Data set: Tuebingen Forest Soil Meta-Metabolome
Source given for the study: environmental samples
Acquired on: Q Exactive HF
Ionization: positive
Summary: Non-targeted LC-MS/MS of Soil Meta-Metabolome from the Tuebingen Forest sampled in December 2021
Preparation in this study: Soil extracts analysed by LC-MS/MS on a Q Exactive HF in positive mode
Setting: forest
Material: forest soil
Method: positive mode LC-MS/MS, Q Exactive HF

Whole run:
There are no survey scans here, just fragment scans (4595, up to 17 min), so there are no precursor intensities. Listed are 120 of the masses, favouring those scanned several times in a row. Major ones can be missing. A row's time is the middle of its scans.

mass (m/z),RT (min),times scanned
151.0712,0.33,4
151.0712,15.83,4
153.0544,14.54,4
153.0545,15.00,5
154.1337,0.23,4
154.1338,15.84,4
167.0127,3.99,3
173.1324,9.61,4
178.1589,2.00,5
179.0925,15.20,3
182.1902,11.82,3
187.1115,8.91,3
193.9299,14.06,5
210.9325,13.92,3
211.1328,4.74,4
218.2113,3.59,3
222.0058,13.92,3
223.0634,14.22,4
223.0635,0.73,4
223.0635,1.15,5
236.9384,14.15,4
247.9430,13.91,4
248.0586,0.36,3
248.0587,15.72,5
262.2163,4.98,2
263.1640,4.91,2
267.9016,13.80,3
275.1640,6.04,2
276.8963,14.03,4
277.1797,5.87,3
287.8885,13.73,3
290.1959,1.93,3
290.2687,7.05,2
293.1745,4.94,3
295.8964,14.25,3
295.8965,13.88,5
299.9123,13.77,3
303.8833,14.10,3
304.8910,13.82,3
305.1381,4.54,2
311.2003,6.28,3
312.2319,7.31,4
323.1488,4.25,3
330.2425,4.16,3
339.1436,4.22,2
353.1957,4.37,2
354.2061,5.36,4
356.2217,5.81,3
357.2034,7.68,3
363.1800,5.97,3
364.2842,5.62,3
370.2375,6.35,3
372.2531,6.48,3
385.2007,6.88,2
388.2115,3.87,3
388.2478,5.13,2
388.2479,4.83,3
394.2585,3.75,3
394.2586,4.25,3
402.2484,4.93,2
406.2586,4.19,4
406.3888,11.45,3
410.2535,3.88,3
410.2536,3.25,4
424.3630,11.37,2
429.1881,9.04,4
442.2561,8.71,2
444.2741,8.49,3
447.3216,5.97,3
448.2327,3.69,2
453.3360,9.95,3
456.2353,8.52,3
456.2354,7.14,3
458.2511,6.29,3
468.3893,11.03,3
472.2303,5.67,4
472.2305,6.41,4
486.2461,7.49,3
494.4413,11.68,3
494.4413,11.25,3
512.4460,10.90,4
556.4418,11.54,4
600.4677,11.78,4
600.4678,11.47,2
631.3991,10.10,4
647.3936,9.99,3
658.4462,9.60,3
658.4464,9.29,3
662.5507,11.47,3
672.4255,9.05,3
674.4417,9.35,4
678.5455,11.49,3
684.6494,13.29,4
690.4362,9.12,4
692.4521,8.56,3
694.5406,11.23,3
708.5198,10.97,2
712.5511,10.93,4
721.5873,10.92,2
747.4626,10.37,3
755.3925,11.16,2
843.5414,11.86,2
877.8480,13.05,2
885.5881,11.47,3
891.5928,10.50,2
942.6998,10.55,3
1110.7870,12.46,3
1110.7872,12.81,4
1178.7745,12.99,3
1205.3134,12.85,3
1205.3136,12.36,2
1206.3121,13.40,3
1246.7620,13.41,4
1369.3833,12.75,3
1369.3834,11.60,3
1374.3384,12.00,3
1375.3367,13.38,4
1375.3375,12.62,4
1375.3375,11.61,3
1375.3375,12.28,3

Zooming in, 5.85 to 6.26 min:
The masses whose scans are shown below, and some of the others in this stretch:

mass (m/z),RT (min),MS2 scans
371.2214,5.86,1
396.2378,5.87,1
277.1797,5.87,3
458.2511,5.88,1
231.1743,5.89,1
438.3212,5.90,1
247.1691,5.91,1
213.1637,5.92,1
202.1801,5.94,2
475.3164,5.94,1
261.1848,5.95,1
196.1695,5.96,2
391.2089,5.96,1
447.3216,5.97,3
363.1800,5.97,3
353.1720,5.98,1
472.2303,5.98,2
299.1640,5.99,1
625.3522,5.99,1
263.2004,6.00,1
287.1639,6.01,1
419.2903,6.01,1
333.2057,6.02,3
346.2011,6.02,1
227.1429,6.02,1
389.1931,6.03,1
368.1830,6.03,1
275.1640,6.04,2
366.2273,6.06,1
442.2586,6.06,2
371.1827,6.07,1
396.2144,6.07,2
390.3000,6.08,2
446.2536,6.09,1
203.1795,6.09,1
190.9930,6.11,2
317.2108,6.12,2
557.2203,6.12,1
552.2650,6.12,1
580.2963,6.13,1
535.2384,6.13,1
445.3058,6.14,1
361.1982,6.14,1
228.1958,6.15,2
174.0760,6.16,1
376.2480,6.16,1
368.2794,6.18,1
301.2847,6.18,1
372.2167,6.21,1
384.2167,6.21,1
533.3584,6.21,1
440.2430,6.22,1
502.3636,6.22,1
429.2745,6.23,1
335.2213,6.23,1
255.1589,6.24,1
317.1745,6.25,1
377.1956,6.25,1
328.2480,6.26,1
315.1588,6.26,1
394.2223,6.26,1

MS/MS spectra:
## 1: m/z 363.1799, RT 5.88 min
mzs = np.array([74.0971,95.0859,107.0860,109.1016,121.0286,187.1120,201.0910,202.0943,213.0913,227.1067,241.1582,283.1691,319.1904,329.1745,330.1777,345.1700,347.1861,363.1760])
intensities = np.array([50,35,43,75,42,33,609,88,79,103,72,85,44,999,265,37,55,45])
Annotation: Likely formula C20H26O6 ([M+H]+, ion C20H27O6+).

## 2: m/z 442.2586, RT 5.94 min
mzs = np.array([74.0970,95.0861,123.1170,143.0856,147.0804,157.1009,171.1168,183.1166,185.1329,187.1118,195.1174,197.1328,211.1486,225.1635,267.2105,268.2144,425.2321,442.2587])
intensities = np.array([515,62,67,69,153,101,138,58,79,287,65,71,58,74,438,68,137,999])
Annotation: Best ion formula, uncertain: C26H36NO5+.
Peak assignments: m/z 74.0970 C4H12N+ | m/z 95.0861 C7H11+ | m/z 123.1170 C9H15+ | m/z 143.0856 C11H11+ | m/z 147.0804 C10H11O+ | m/z 157.1009 C12H13+ | m/z 183.1166 C14H15+ | m/z 185.1329 C14H17+ | m/z 187.1118 C13H15O+ | m/z 195.1174 C15H15+ | m/z 197.1328 C15H17+ | m/z 211.1486 C16H19+ | m/z 225.1635 C17H21+ | m/z 267.2105 C20H27+ | m/z 425.2321 C26H33O5+ (NH3 lost) | m/z 442.2587 precursor
Possible structures for C26H35NO5 [M+H]+ (probability): C=C1C2CC3(C1OC(C)=O)C1CC4C5(C)CCC(OC(C)=O)C4(C1N(CC)C5)C3CC2=O, p=19% | not listed, p=81%

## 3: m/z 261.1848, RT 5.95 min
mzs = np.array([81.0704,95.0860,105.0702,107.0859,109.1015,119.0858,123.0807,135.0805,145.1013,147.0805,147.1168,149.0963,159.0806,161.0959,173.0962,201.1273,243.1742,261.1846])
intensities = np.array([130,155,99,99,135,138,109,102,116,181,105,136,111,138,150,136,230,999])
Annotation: Likely formula C17H24O2 ([M+H]+, ion C17H25O2+).
Peak assignments: m/z 81.0704 C6H9+ | m/z 95.0860 C7H11+ | m/z 105.0702 C8H9+ | m/z 107.0859 C8H11+ | m/z 109.1015 C8H13+ | m/z 119.0858 C9H11+ | m/z 123.0807 C8H11O+ | m/z 135.0805 C9H11O+ | m/z 147.0805 C10H11O+ | m/z 149.0963 C10H13O+ | m/z 159.0806 C11H11O+ | m/z 161.0959 C11H13O+ | m/z 173.0962 C12H13O+ (C5H12O lost) | m/z 201.1273 C14H17O+ (C3H8O lost) | m/z 243.1742 C17H23O+ (H2O lost) | m/z 261.1846 precursor

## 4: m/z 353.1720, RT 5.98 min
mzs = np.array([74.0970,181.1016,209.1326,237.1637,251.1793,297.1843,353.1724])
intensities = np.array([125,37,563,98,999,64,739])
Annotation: Likely formula C20H26O4 ([M+Na]+, ion C20H26NaO4+). This scan alone may not settle the call.
Peak assignments: m/z 209.1326 C16H17+ | m/z 237.1637 C18H21+ | m/z 251.1793 C19H23+ | m/z 353.1724 precursor

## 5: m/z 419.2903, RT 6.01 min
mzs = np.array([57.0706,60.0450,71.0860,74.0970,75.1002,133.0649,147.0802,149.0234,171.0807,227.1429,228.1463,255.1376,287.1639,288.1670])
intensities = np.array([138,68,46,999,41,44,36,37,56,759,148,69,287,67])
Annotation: Best ion formula, uncertain: C24H39N2O4+.
Peak assignments: m/z 57.0706 C4H9+ | m/z 60.0450 C2H6NO+ | m/z 71.0860 C5H11+ | m/z 74.0970 C4H12N+ | m/z 133.0649 C9H9O+ | m/z 171.0807 C12H11O+ | m/z 227.1429 C16H19O+ | m/z 287.1639 C18H23O3+

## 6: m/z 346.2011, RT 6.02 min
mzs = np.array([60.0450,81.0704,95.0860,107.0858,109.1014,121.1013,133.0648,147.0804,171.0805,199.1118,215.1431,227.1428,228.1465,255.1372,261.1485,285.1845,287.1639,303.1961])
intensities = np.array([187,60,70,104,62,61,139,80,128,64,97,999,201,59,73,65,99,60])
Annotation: Best ion formula, uncertain: C20H28NO4+.
Peak assignments: m/z 60.0450 C2H6NO+ | m/z 81.0704 C6H9+ | m/z 95.0860 C7H11+ | m/z 107.0858 C8H11+ | m/z 109.1014 C8H13+ | m/z 133.0648 C9H9O+ | m/z 147.0804 C10H11O+ | m/z 171.0805 C12H11O+ | m/z 199.1118 C14H15O+ | m/z 215.1431 C15H19O+ | m/z 227.1428 C16H19O+ | m/z 255.1372 C17H19O2+ (C3H9NO2 lost) | m/z 261.1485 C16H21O3+ (C4H7NO lost) | m/z 285.1845 C19H25O2+ (CH3NO2 lost) | m/z 287.1639 C18H23O3+ (C2H5NO lost) | m/z 303.1961 C19H27O3+ (HNCO lost)

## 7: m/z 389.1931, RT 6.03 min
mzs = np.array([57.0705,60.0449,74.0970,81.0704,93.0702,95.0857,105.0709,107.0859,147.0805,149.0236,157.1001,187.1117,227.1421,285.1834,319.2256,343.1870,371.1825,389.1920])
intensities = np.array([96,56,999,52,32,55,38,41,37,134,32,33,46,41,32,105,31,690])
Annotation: Likely formula C20H30O6 ([M+Na]+, ion C20H30NaO6+). Some main peaks are unassigned, so the spectrum may be mixed.

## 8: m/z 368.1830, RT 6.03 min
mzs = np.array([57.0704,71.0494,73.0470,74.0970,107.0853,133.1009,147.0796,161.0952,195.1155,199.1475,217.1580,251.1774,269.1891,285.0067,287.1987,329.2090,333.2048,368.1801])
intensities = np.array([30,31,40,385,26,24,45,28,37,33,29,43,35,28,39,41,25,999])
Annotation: Small ions: 107.0853 C8H11+, 71.0494 C4H7O+, 57.0704 C4H9+.

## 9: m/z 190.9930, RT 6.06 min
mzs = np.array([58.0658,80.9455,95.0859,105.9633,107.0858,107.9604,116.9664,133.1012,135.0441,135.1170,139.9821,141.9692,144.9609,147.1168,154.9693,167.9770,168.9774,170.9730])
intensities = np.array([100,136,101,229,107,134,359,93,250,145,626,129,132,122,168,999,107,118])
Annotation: Reads as inorganic or metal-containing ion.

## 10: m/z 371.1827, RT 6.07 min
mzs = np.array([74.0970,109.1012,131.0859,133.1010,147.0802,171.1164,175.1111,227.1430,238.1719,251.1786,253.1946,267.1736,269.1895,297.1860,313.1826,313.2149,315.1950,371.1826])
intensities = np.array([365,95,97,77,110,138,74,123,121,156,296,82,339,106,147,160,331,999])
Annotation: Likely formula C20H28O5 ([M+Na]+, ion C20H28NaO5+).
Peak assignments: m/z 109.1012 C8H13+ | m/z 147.0802 C10H11O+ | m/z 175.1111 C12H15O+ | m/z 227.1430 C16H19O+ | m/z 238.1719 C18H22+• | m/z 251.1786 C19H23+ | m/z 253.1946 C19H25+ | m/z 267.1736 C19H23O+ | m/z 269.1895 C19H25O+ | m/z 297.1860 C20H25O2+ | m/z 371.1826 precursor

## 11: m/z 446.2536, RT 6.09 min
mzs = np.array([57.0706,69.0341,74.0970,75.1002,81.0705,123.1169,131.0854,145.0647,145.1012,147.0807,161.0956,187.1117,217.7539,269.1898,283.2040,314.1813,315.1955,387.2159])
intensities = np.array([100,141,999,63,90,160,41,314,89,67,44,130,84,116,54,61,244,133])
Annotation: Small ions: 123.1169 C9H15+.

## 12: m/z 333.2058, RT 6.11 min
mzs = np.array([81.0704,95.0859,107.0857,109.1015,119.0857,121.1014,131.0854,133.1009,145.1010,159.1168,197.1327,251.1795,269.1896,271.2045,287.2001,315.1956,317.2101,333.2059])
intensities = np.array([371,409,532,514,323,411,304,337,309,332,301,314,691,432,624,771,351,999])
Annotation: Composition C20H29O4+; not identified further.
Peak assignments: m/z 81.0704 C6H9+ | m/z 95.0859 C7H11+ | m/z 107.0857 C8H11+ | m/z 109.1015 C8H13+ | m/z 119.0857 C9H11+ | m/z 197.1327 C15H17+ | m/z 251.1795 C19H23+ | m/z 269.1896 C19H25O+ (CH2O2 + H2O lost) | m/z 287.2001 C19H27O2+ (CH2O2 lost) | m/z 315.1956 C20H27O3+ (H2O lost) | m/z 333.2059 precursor

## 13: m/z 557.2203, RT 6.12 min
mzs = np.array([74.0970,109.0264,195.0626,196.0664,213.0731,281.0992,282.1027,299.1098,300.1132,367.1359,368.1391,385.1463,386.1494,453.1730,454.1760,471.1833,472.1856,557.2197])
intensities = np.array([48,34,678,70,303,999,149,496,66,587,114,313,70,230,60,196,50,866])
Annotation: Likely CC(O)CC(=O)OC(C)CC(=O)OC(C)CC(=O)OC(C)CC(=O)OC(C)CC(=O)OC(C)CC(=O)O (C24H38O13, [M+Na]+). Class: Carboxylic acids and derivatives.
Peak assignments: m/z 195.0626 C8H12NaO4+ | m/z 213.0731 C8H14NaO5+ | m/z 281.0992 C12H18NaO6+ | m/z 299.1098 C12H20NaO7+ | m/z 367.1359 C16H24NaO8+ | m/z 385.1463 C16H26NaO9+ | m/z 453.1730 C20H30NaO10+ | m/z 471.1833 C20H32NaO11+ (C4H6O2 lost) | m/z 557.2197 precursor
Possible structures for C24H38O13 [M+Na]+ (probability): CC(O)CC(=O)OC(C)CC(=O)OC(C)CC(=O)OC(C)CC(=O)OC(C)CC(=O)OC(C)CC(=O)O, p=79% | not listed, p=21%

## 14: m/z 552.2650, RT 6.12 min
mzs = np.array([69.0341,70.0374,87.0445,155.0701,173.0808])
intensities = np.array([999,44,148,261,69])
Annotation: Comes out with scan 13, and the two masses fit one molecule, C24H38O13, as [M+Na]+ there and [M+NH4]+ here. Likely CC(O)CC(=O)OC(C)CC(=O)OC(C)CC(=O)OC(C)CC(=O)OC(C)CC(=O)OC(C)CC(=O)O (C24H38O13, [M+NH4]+). Class: Carboxylic acids and derivatives.
Peak assignments: m/z 69.0341 C4H5O+ | m/z 87.0445 C4H7O2+ | m/z 155.0701 C8H11O3+ | m/z 173.0808 C8H13O4+
Possible structures for C24H38O13 [M+NH4]+ (probability): CC(O)CC(=O)OC(C)CC(=O)OC(C)CC(=O)OC(C)CC(=O)OC(C)CC(=O)OC(C)CC(=O)O, p=79% | not listed, p=21%

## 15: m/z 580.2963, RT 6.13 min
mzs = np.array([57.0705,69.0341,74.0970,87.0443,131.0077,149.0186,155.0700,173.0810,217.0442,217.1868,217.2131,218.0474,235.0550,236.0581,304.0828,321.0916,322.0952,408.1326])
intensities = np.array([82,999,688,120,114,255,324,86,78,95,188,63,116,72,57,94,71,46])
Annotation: Small ions: 173.0810 C8H13O4+, 155.0700 C8H11O3+, 87.0443 C4H7O2+.

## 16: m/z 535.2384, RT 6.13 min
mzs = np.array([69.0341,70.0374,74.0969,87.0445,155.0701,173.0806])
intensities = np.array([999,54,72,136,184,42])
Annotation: Appears at about the same time as scan 13, and the two masses fit one molecule, C24H38O13, as [M+Na]+ there and [M+H]+ here. Likely CC(O)CC(=O)OC(C)CC(=O)OC(C)CC(=O)OC(C)CC(=O)OC(C)CC(=O)OC(C)CC(=O)O (C24H38O13, [M+H]+).
Peak assignments: m/z 69.0341 C4H5O+ | m/z 87.0445 C4H7O2+ | m/z 155.0701 C8H11O3+ | m/z 173.0806 C8H13O4+
Possible structures for C24H38O13 [M+H]+ (probability): CC(O)CC(=O)OC(C)CC(=O)OC(C)CC(=O)OC(C)CC(=O)OC(C)CC(=O)OC(C)CC(=O)O, p=74% | not listed, p=26%

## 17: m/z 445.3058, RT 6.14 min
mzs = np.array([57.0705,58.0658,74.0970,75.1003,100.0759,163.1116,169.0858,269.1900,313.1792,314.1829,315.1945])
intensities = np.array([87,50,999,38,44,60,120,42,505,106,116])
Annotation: Best ion formula, uncertain: C26H41N2O4+. Another ion of the same compound would help confirm this.
Peak assignments: m/z 57.0705 C4H9+ | m/z 58.0658 C3H8N+ | m/z 74.0970 C4H12N+ | m/z 100.0759 C5H10NO+ | m/z 163.1116 C11H15O+ | m/z 169.0858 C9H13O3+ | m/z 269.1900 C19H25O+ | m/z 313.1792 C20H25O3+

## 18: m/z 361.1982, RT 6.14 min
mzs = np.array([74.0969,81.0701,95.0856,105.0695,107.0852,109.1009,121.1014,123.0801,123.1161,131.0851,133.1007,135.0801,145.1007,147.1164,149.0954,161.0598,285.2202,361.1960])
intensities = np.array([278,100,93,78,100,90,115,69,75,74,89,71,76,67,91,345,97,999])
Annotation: Small ions: 135.0801 C9H11O+, 123.0801 C8H11O+, 109.1009 C8H13+, 107.0852 C8H11+, 105.0695 C8H9+, 95.0856 C7H11+, 81.0701 C6H9+, 74.0969 C4H12N+.

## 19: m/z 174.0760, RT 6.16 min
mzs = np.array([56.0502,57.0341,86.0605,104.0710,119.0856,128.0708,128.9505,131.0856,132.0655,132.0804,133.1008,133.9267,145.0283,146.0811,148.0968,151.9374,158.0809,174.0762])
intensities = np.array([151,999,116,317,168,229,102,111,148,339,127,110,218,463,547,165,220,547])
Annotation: Composition C7H12NO4+; not identified further.
Peak assignments: m/z 56.0502 C3H6N+ | m/z 57.0341 C3H5O+ | m/z 86.0605 C4H8NO+ (C3H4O3 lost) | m/z 104.0710 C4H10NO2+ (C3H2O2 lost) | m/z 128.0708 C6H10NO2+ (CH2O2 lost) | m/z 132.0655 C5H10NO3+ (C2H2O lost) | m/z 146.0811 C6H12NO3+ (CO lost) | m/z 174.0762 precursor

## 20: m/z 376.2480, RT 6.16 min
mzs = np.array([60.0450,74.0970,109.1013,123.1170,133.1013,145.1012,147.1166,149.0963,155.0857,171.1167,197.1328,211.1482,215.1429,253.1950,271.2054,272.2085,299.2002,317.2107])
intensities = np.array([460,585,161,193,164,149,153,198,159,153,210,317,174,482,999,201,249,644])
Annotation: Composition C22H34NO4+; not identified further. Class: Prenol lipids.
Peak assignments: m/z 60.0450 C2H6NO+ | m/z 74.0970 C4H12N+ | m/z 109.1013 C8H13+ | m/z 123.1170 C9H15+ | m/z 149.0963 C10H13O+ | m/z 155.0857 C12H11+ | m/z 197.1328 C15H17+ | m/z 211.1482 C16H19+ | m/z 215.1429 C15H19O+ | m/z 253.1950 C19H25+ | m/z 271.2054 C19H27O+ | m/z 299.2002 C20H27O2+ (C2H7NO2 lost) | m/z 317.2107 C20H29O3+ (C2H5NO lost)

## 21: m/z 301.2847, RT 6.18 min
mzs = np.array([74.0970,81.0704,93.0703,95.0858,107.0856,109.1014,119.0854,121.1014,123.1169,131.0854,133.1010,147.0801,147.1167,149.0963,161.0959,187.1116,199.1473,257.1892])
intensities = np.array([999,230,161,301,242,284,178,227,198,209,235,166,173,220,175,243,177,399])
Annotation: Best ion formula, uncertain: C17H37N2O2+. This scan alone may not settle the call.
Peak assignments: m/z 74.0970 C4H12N+ | m/z 81.0704 C6H9+ | m/z 93.0703 C7H9+ | m/z 95.0858 C7H11+ | m/z 107.0856 C8H11+ | m/z 109.1014 C8H13+ | m/z 119.0854 C9H11+ | m/z 123.1169 C9H15+ | m/z 149.0963 C10H13O+

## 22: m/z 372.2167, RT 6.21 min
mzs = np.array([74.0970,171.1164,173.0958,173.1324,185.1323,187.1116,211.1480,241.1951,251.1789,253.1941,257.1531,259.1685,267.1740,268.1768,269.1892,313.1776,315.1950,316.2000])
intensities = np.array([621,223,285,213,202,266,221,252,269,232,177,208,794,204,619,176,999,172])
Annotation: Best ion formula, uncertain: C22H30NO4+.
Peak assignments: m/z 74.0970 C4H12N+ | m/z 173.0958 C12H13O+ | m/z 185.1323 C14H17+ | m/z 187.1116 C13H15O+ | m/z 211.1480 C16H19+ | m/z 241.1951 C18H25+ | m/z 251.1789 C19H23+ | m/z 257.1531 C17H21O2+ | m/z 259.1685 C17H23O2+ | m/z 267.1740 C19H23O+ | m/z 269.1892 C19H25O+ | m/z 315.1950 C20H27O3+ (C2H3NO lost)

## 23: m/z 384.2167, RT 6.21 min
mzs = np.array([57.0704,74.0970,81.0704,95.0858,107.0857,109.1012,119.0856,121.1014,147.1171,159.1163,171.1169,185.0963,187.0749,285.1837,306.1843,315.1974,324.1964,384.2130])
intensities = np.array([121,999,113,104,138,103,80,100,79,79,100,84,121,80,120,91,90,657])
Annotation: Small ions: 119.0856 C9H11+, 109.1012 C8H13+, 107.0857 C8H11+, 95.0858 C7H11+.

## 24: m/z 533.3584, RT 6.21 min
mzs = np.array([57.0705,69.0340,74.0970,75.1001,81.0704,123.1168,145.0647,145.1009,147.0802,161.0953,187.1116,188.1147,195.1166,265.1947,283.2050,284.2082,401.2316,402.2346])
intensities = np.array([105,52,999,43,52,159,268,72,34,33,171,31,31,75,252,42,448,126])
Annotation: Small ions: 123.1168 C9H15+, 81.0704 C6H9+.

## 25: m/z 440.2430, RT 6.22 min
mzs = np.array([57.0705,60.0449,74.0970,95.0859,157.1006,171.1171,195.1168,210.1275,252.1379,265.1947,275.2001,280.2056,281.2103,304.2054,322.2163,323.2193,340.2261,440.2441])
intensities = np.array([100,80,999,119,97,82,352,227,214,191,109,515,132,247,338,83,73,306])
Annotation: Best ion formula, uncertain: C26H34NO5+. Another ion of the same compound would help confirm this.
Peak assignments: m/z 57.0705 C4H9+ | m/z 60.0449 C2H6NO+ | m/z 74.0970 C4H12N+ | m/z 95.0859 C7H11+ | m/z 157.1006 C12H13+ | m/z 195.1168 C15H15+ | m/z 210.1275 C15H16N+ | m/z 252.1379 C17H18NO+ | m/z 265.1947 C20H25+ | m/z 275.2001 C18H27O2+ | m/z 280.2056 C20H26N+ | m/z 304.2054 C22H26N+ | m/z 322.2163 C22H28NO+ | m/z 440.2441 precursor

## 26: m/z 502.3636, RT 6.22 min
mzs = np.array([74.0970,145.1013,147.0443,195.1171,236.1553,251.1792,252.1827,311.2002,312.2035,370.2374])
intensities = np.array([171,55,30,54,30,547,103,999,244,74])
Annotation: Candidate ion formulas, none certain: C29H48N3O4+, score 0.42.

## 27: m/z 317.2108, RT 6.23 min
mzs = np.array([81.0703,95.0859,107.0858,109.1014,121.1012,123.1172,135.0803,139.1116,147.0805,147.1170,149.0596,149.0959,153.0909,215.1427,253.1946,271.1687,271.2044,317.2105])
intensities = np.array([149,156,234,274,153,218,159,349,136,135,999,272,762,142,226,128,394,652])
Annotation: Likely formula C20H28O3 ([M+H]+, ion C20H29O3+).
Peak assignments: m/z 81.0703 C6H9+ | m/z 95.0859 C7H11+ | m/z 107.0858 C8H11+ | m/z 109.1014 C8H13+ | m/z 123.1172 C9H15+ | m/z 135.0803 C9H11O+ | m/z 139.1116 C9H15O+ | m/z 147.0805 C10H11O+ | m/z 149.0596 C9H9O2+ | m/z 149.0959 C10H13O+ | m/z 153.0909 C9H13O2+ | m/z 215.1427 C15H19O+ | m/z 253.1946 C19H25+ (CH2O2 + H2O lost) | m/z 271.1687 C18H23O2+ (C2H6O lost) | m/z 317.2105 precursor

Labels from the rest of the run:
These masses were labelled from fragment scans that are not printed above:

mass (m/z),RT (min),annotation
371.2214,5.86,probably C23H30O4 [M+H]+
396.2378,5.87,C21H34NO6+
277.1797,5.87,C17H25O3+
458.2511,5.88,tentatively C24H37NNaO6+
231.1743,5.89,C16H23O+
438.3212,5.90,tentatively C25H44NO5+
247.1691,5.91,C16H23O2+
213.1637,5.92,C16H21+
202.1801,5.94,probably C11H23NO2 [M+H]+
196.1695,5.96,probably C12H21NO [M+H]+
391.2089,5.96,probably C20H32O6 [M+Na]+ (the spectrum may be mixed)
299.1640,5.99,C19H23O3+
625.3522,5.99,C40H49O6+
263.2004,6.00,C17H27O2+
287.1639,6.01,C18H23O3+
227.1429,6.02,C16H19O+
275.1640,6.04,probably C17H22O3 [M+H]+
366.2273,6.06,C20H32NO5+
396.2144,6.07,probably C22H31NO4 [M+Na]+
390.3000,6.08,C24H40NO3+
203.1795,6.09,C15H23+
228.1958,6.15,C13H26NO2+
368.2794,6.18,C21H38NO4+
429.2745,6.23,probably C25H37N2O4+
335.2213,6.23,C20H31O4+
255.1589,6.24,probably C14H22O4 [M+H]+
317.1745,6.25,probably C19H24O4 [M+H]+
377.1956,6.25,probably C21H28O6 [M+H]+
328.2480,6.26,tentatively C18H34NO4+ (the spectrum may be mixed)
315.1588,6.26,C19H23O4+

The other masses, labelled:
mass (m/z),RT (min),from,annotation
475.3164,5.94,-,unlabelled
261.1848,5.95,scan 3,probably C17H24O2 [M+H]+
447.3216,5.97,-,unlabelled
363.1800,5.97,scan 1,probably C20H26O6 [M+H]+
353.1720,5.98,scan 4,probably C20H26O4 [M+Na]+
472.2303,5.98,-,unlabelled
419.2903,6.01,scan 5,tentatively C24H39N2O4+
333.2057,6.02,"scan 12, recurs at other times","C20H29O4+ (perhaps background, or a peak's tail)"
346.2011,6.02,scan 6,tentatively C20H28NO4+
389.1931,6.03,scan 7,probably C20H30O6 [M+Na]+ (the spectrum may be mixed)
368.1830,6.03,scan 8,unlabelled
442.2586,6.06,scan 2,tentatively C26H36NO5+
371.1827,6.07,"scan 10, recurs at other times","probably C20H28O5 [M+Na]+ (perhaps background, or a peak's tail)"
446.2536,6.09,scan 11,unlabelled
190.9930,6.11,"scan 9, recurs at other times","probably an inorganic or metal-containing ion (perhaps background, or a peak's tail)"
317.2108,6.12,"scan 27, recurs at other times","probably C20H28O3 [M+H]+ (perhaps background, or a peak's tail)"
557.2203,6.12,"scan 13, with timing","probably [M+Na]+ of the molecule that gives 535.2384 (C24H38O13), usually a lab contaminant"
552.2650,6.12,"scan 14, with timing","probably [M+NH4]+ of the molecule that gives 535.2384 (C24H38O13), usually a lab contaminant"
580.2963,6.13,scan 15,unlabelled
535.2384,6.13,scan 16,"likely CC(O)CC(=O)OC(C)CC(=O)OC(C)CC(=O)OC(C)CC(=O)OC(C)CC(=O)OC(C)CC(=O)O, C24H38O13 [M+H]+, usually a lab contaminant"
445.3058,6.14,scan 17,tentatively C26H41N2O4+
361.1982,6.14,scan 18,unlabelled
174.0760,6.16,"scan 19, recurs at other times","C7H12NO4+ (perhaps background, or a peak's tail)"
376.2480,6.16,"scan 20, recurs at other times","C22H34NO4+ (perhaps background, or a peak's tail)"
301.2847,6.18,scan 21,tentatively C17H37N2O2+
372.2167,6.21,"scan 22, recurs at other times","tentatively C22H30NO4+ (perhaps background, or a peak's tail)"
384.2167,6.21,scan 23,unlabelled
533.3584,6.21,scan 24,unlabelled
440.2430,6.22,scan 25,tentatively C26H34NO5+
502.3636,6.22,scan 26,unlabelled
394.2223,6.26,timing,probably [M+NH4]+ of the molecule that gives 377.1956 (C21H28O6)

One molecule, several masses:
- At 6.13 min, 3 masses probably come from one molecule, likely CC(O)CC(=O)OC(C)CC(=O)OC(C)CC(=O)OC(C)CC(=O)OC(C)CC(=O)OC(C)CC(=O)O (C24H38O13), usually a lab contaminant: 535.2384 [M+H]+, 557.2203 [M+Na]+ and 552.2650 [M+NH4]+.
- At 6.25 min, 2 masses probably come from one molecule, C21H28O6: 377.1956 [M+H]+ and 394.2223 [M+NH4]+.